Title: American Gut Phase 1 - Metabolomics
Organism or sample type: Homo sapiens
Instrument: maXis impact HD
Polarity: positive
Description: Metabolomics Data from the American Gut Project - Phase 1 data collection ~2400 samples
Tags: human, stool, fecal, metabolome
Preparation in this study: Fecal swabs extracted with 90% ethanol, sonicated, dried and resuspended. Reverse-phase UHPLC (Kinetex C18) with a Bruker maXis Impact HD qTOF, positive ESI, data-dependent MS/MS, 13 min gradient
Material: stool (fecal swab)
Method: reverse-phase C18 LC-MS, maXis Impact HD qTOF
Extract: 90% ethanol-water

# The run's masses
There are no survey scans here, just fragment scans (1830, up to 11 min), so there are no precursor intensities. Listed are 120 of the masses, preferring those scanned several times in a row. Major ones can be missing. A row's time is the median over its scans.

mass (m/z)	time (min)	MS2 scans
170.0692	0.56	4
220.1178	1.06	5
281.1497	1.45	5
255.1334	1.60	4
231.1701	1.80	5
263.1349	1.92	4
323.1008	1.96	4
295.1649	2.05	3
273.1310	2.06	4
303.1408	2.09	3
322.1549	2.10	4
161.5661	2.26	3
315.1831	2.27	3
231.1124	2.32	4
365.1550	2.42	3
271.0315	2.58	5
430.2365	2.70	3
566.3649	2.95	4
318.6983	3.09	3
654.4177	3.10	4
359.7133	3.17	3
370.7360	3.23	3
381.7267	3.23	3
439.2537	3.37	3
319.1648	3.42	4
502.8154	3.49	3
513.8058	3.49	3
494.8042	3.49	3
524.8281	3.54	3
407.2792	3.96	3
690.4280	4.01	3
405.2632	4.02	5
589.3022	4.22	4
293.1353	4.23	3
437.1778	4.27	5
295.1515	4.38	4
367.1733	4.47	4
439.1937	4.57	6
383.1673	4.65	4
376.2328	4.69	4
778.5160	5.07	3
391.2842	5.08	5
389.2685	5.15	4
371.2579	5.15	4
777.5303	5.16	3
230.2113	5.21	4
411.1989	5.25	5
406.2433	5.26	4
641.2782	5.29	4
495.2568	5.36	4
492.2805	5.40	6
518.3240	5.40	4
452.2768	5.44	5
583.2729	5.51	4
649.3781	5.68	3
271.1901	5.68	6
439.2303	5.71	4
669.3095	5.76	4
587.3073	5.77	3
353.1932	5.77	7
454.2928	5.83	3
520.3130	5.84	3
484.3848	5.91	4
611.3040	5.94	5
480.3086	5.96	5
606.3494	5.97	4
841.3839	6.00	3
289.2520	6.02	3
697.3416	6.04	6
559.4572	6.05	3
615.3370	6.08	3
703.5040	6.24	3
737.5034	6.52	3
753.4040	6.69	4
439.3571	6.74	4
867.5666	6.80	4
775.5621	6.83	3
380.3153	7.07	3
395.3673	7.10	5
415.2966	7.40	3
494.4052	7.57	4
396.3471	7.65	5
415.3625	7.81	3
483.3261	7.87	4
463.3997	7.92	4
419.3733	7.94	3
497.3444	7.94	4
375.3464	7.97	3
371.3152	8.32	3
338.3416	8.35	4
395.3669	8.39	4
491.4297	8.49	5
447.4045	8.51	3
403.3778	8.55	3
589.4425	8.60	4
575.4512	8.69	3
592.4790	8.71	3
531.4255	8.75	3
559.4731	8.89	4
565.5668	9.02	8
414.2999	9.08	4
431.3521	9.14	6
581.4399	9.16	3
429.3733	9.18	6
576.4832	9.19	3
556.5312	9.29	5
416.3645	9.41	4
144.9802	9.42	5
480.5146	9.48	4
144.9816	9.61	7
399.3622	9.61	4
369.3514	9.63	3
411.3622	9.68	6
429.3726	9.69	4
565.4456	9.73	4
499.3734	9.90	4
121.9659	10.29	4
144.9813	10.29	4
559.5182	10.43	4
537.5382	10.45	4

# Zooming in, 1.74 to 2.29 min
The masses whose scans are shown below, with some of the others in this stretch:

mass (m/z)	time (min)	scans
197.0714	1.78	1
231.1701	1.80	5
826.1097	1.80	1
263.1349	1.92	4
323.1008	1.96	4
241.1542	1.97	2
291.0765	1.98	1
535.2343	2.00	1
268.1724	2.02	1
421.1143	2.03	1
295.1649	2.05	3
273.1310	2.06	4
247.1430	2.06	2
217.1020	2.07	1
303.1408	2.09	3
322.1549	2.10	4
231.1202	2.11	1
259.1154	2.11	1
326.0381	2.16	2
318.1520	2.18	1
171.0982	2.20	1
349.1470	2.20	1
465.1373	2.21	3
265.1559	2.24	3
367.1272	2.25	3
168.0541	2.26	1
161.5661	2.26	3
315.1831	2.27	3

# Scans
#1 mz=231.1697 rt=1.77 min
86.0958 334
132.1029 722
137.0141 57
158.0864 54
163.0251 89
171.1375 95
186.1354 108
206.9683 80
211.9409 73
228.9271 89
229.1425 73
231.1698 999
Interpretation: Ion formula C11H23N2O3+; adduct and structure open. A better scan would help confirm this.

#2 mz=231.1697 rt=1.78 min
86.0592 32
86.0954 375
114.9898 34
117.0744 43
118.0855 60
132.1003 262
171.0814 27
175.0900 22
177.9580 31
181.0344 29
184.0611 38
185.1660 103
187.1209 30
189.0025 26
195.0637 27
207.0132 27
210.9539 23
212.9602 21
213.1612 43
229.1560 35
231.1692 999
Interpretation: Likely formula C11H22N2O3 ([M+H]+, ion C11H23N2O3+).

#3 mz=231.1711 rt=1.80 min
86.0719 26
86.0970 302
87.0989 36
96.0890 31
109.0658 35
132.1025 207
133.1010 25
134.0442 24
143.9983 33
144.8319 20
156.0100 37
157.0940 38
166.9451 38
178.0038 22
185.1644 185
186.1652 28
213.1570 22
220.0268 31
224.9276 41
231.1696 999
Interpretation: Likely formula C11H22N2O3 ([M+H]+, ion C11H23N2O3+).

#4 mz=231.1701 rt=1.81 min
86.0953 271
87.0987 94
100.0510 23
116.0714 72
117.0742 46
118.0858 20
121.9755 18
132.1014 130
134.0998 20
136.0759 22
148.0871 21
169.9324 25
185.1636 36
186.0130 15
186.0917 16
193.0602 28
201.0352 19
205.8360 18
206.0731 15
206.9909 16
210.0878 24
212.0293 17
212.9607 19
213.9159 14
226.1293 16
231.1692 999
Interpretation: Likely formula C11H22N2O3 ([M+H]+, ion C11H23N2O3+). Likely class: Carboxylic acids and derivatives. A better scan would help confirm this.
Candidates for C11H22N2O3 [M+H]+, with the chance of each: Valylleucine, CC(C)CC(NC(=O)C(N)C(C)C)C(=O)O: 0.07; ValylIsoleucine, CCC(C)C(NC(=O)C(N)C(C)C)C(=O)O: 0.06; Leucylvaline, CC(C)CC(N)C(=O)NC(C(=O)O)C(C)C: 0.05; CCCCNCC(=O)NC(C(=O)O)C(C)C: 0.03; 2-(5-aminopentanoylamino)-4-methylpentanoic acid, CC(C)CC(NC(=O)CCCCN)C(=O)O: 0.03; not listed: 0.76
Fragment ions: 86.0953: C5H12N+ (C6H11NO3 lost); 118.0858: C5H12NO2+ (C6H11NO lost); 132.1014: C6H14NO2+ (C5H9NO lost); 136.0759: C8H10NO+; 185.1636: C10H21N2O+ (CH2O2 lost); 231.1692: C11H23N2O3+ (precursor)

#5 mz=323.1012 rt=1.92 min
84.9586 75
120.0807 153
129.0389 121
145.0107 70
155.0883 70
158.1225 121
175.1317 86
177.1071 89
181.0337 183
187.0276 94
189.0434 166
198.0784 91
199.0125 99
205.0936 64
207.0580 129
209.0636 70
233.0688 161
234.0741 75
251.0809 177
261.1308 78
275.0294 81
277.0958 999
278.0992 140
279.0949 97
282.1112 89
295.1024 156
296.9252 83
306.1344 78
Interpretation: Best ion formula, uncertain: C18H15N2O4+. A better scan would help confirm this.
Fragment ions: 120.0807: C8H10N+; 233.0688: C15H9N2O+ (C3H6O3 lost); 251.0809: C15H11N2O2+ (C3H4O2 lost); 277.0958: C17H13N2O2+ (CH2O2 lost)

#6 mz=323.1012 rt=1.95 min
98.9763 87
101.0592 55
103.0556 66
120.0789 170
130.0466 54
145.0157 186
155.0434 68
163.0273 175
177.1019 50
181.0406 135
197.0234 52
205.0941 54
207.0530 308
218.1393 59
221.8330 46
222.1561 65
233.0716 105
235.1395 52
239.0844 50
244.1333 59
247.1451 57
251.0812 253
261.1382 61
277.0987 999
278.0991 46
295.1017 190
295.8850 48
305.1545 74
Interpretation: Best ion formula, uncertain: C18H15N2O4+. A better scan would help confirm this.

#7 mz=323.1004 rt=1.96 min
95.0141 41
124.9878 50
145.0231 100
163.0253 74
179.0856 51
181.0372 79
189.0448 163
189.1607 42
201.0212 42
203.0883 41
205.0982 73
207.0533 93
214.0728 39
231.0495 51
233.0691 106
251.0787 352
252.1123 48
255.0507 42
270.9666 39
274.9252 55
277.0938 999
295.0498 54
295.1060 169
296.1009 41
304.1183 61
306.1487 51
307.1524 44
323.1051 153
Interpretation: Best ion formula, uncertain: C16H16N2NaO4+.
Fragment ions: 145.0231: C4H5N2O4+ (C12H11Na lost); 179.0856: C14H11+ (C2H5N2NaO4 lost); 181.0372: C9H6N2NaO+ (C7H10O3 lost); 233.0691: C15H9N2O+; 251.0787: C13H12N2NaO2+ (C3H4O2 lost); 277.0938: C15H14N2NaO2+ (CH2O2 lost)

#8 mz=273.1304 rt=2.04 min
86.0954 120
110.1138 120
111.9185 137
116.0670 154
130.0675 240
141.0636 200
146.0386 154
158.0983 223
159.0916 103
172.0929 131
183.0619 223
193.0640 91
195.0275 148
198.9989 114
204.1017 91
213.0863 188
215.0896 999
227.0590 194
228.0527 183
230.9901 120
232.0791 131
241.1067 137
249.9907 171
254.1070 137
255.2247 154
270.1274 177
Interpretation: Fragments with one fitting formula: 159.0916 C10H11N2+, 86.0954 C5H12N+.

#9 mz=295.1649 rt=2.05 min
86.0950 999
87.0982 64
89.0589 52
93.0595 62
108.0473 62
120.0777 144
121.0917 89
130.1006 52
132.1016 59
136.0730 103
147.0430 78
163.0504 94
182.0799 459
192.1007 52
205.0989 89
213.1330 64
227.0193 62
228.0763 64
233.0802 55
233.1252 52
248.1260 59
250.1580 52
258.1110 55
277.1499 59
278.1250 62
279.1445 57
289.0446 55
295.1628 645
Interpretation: Likely formula C15H22N2O4 ([M+H]+, ion C15H23N2O4+).

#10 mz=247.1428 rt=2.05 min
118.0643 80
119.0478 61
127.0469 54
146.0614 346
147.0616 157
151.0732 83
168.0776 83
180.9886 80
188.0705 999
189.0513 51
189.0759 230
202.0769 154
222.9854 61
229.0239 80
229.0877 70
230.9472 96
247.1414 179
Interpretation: Best ion formula, uncertain: C14H19N2O2+. A better scan would help confirm this.
Fragment ions: 118.0643: C8H8N+ (C6H11NO2 lost); 119.0478: C8H7O+ (C6H12N2O lost); 188.0705: C11H10NO2+ (C3H9N lost); 247.1414: C14H19N2O2+ (precursor)

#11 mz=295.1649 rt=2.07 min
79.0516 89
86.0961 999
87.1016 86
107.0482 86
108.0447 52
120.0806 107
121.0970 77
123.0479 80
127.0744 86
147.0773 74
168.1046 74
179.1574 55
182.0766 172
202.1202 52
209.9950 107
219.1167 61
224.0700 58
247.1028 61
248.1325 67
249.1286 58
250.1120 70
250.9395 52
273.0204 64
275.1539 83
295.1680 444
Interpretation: Likely formula C15H22N2O4 ([M+H]+, ion C15H23N2O4+). Likely class: Carboxylic acids and derivatives.
Candidates for C15H22N2O4 [M+H]+, with the chance of each: H-Leu-Tyr-OH, CC(C)CC(N)C(=O)NC(Cc1ccc(O)cc1)C(=O)O: 0.16; Ile-Tyr, CCC(C)C(N)C(=O)NC(Cc1ccc(O)cc1)C(=O)O: 0.09; not listed: 0.75
Fragment ions: 86.0961: C5H12N+; 107.0482: C7H7O+ (C8H16N2O3 lost); 108.0447: C6H6NO+ (C9H17NO3 lost); 120.0806: C8H10N+ (C7H13NO4 lost); 121.0970: C4H13N2O2+ (C11H10O2 lost); 127.0744: C7H11O2+ (C8H12N2O2 lost)

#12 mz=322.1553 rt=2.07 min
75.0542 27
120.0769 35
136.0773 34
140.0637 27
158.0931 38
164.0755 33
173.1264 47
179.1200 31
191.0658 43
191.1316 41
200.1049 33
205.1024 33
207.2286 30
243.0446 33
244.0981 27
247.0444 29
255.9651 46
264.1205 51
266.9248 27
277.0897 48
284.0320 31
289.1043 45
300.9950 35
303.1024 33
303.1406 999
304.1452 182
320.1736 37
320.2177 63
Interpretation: Best ion formula, uncertain: C19H20N3O2+. A better scan would help confirm this.

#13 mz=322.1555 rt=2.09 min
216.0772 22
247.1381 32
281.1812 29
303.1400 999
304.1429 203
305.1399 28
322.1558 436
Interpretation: Best ion formula, uncertain: C19H20N3O2+. A better scan would help confirm this.

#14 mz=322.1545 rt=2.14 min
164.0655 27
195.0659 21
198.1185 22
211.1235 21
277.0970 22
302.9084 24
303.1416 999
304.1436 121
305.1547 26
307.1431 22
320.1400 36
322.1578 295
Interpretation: Best ion formula, uncertain: C19H20N3O2+. A better scan would help confirm this.

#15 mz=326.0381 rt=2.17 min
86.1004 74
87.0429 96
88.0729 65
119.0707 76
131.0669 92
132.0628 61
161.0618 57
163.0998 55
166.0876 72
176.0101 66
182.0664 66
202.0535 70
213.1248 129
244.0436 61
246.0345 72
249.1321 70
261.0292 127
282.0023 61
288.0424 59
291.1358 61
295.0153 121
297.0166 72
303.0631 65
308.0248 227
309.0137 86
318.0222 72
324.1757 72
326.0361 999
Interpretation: Best ion formula, uncertain: C11H12N5O3S2+. A better scan would help confirm this.

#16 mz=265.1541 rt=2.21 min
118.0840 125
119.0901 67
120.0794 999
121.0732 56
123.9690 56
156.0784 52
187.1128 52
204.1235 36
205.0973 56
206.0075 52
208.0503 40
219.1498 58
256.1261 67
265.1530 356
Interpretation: Likely formula C14H20N2O3 ([M+H]+, ion C14H21N2O3+). A better scan would help confirm this.
Candidates for C14H20N2O3 [M+H]+, with the chance of each: Phenylalanylvaline, CC(C)C(NC(=O)C(N)Cc1ccccc1)C(=O)O: 0.18; not listed: 0.82
Fragment ions: 120.0794: C8H10N+ (C6H11NO3 lost); 205.0973: C11H13N2O2+ (C3H8O lost); 265.1530: C14H21N2O3+ (precursor)

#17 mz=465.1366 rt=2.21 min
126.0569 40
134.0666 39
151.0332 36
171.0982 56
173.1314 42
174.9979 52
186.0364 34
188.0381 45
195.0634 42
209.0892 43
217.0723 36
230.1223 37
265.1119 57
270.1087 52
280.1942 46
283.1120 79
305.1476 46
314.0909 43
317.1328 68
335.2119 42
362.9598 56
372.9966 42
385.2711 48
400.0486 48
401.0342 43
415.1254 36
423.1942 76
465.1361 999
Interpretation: Best ion formula, uncertain: C20H26NaO11+. A better scan would help confirm this.

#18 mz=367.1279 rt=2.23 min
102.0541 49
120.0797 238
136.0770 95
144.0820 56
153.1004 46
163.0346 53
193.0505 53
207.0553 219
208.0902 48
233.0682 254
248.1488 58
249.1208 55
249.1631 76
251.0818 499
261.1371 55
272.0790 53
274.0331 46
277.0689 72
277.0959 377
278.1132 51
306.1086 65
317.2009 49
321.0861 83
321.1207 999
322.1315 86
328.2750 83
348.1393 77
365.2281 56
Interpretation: Best ion formula, uncertain: C20H19N2O5+.
Fragment ions: 102.0541: C4H8NO2+; 120.0797: C8H10N+; 163.0346: C4H7N2O5+; 207.0553: C13H7N2O+ (C7H12O4 lost); 233.0682: C12H11NO4+•; 251.0818: C15H11N2O2+ (C5H8O3 lost); 261.1371: C18H17N2+ (C2H2O5 lost); 277.0959: C17H13N2O2+ (C3H6O3 lost); 321.0861: C18H13N2O4+ (C2H6O lost); 321.1207: C19H17N2O3+ (CH2O2 lost)

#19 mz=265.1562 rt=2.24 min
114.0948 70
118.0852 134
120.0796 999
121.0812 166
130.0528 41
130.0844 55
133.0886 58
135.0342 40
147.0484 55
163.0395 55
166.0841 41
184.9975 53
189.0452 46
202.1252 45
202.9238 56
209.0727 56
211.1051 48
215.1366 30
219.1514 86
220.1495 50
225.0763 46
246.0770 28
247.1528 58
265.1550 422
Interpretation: Fragments with one fitting formula: 118.0852 C5H12NO2+.

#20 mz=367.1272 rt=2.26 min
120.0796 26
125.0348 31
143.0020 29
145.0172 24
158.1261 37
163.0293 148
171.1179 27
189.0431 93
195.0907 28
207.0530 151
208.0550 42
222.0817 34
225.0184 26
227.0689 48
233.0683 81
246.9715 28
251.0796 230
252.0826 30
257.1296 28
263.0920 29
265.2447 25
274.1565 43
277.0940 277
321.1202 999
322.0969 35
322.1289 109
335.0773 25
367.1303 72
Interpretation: Best ion formula, uncertain: C20H19N2O5+. A better scan would help confirm this.

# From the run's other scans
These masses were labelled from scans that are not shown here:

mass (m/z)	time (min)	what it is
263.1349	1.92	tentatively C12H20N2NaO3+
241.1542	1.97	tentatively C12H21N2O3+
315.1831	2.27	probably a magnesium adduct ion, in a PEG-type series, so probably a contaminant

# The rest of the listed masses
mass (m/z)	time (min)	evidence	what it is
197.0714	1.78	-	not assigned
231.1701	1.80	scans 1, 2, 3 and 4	probably C11H22N2O3 [M+H]+
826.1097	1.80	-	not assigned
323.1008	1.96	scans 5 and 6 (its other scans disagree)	tentatively C18H15N2O4+
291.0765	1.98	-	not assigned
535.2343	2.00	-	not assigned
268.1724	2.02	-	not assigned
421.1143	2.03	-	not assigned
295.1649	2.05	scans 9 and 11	probably C15H22N2O4 [M+H]+
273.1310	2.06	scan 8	not assigned
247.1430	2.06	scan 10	tentatively C14H19N2O2+
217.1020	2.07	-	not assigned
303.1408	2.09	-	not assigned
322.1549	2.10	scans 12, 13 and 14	tentatively C19H20N3O2+
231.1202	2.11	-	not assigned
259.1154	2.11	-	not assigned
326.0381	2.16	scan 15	tentatively C11H12N5O3S2+
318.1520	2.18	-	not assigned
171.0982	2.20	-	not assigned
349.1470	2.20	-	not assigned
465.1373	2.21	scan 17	tentatively C20H26NaO11+
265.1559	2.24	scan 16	probably C14H20N2O3 [M+H]+
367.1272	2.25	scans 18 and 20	tentatively C20H19N2O5+
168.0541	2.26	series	probably a PEG-type polymer or detergent, in a series 44.026 Da apart in neutral mass
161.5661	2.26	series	probably a PEG-type polymer or detergent, in a series 44.026 Da apart in neutral mass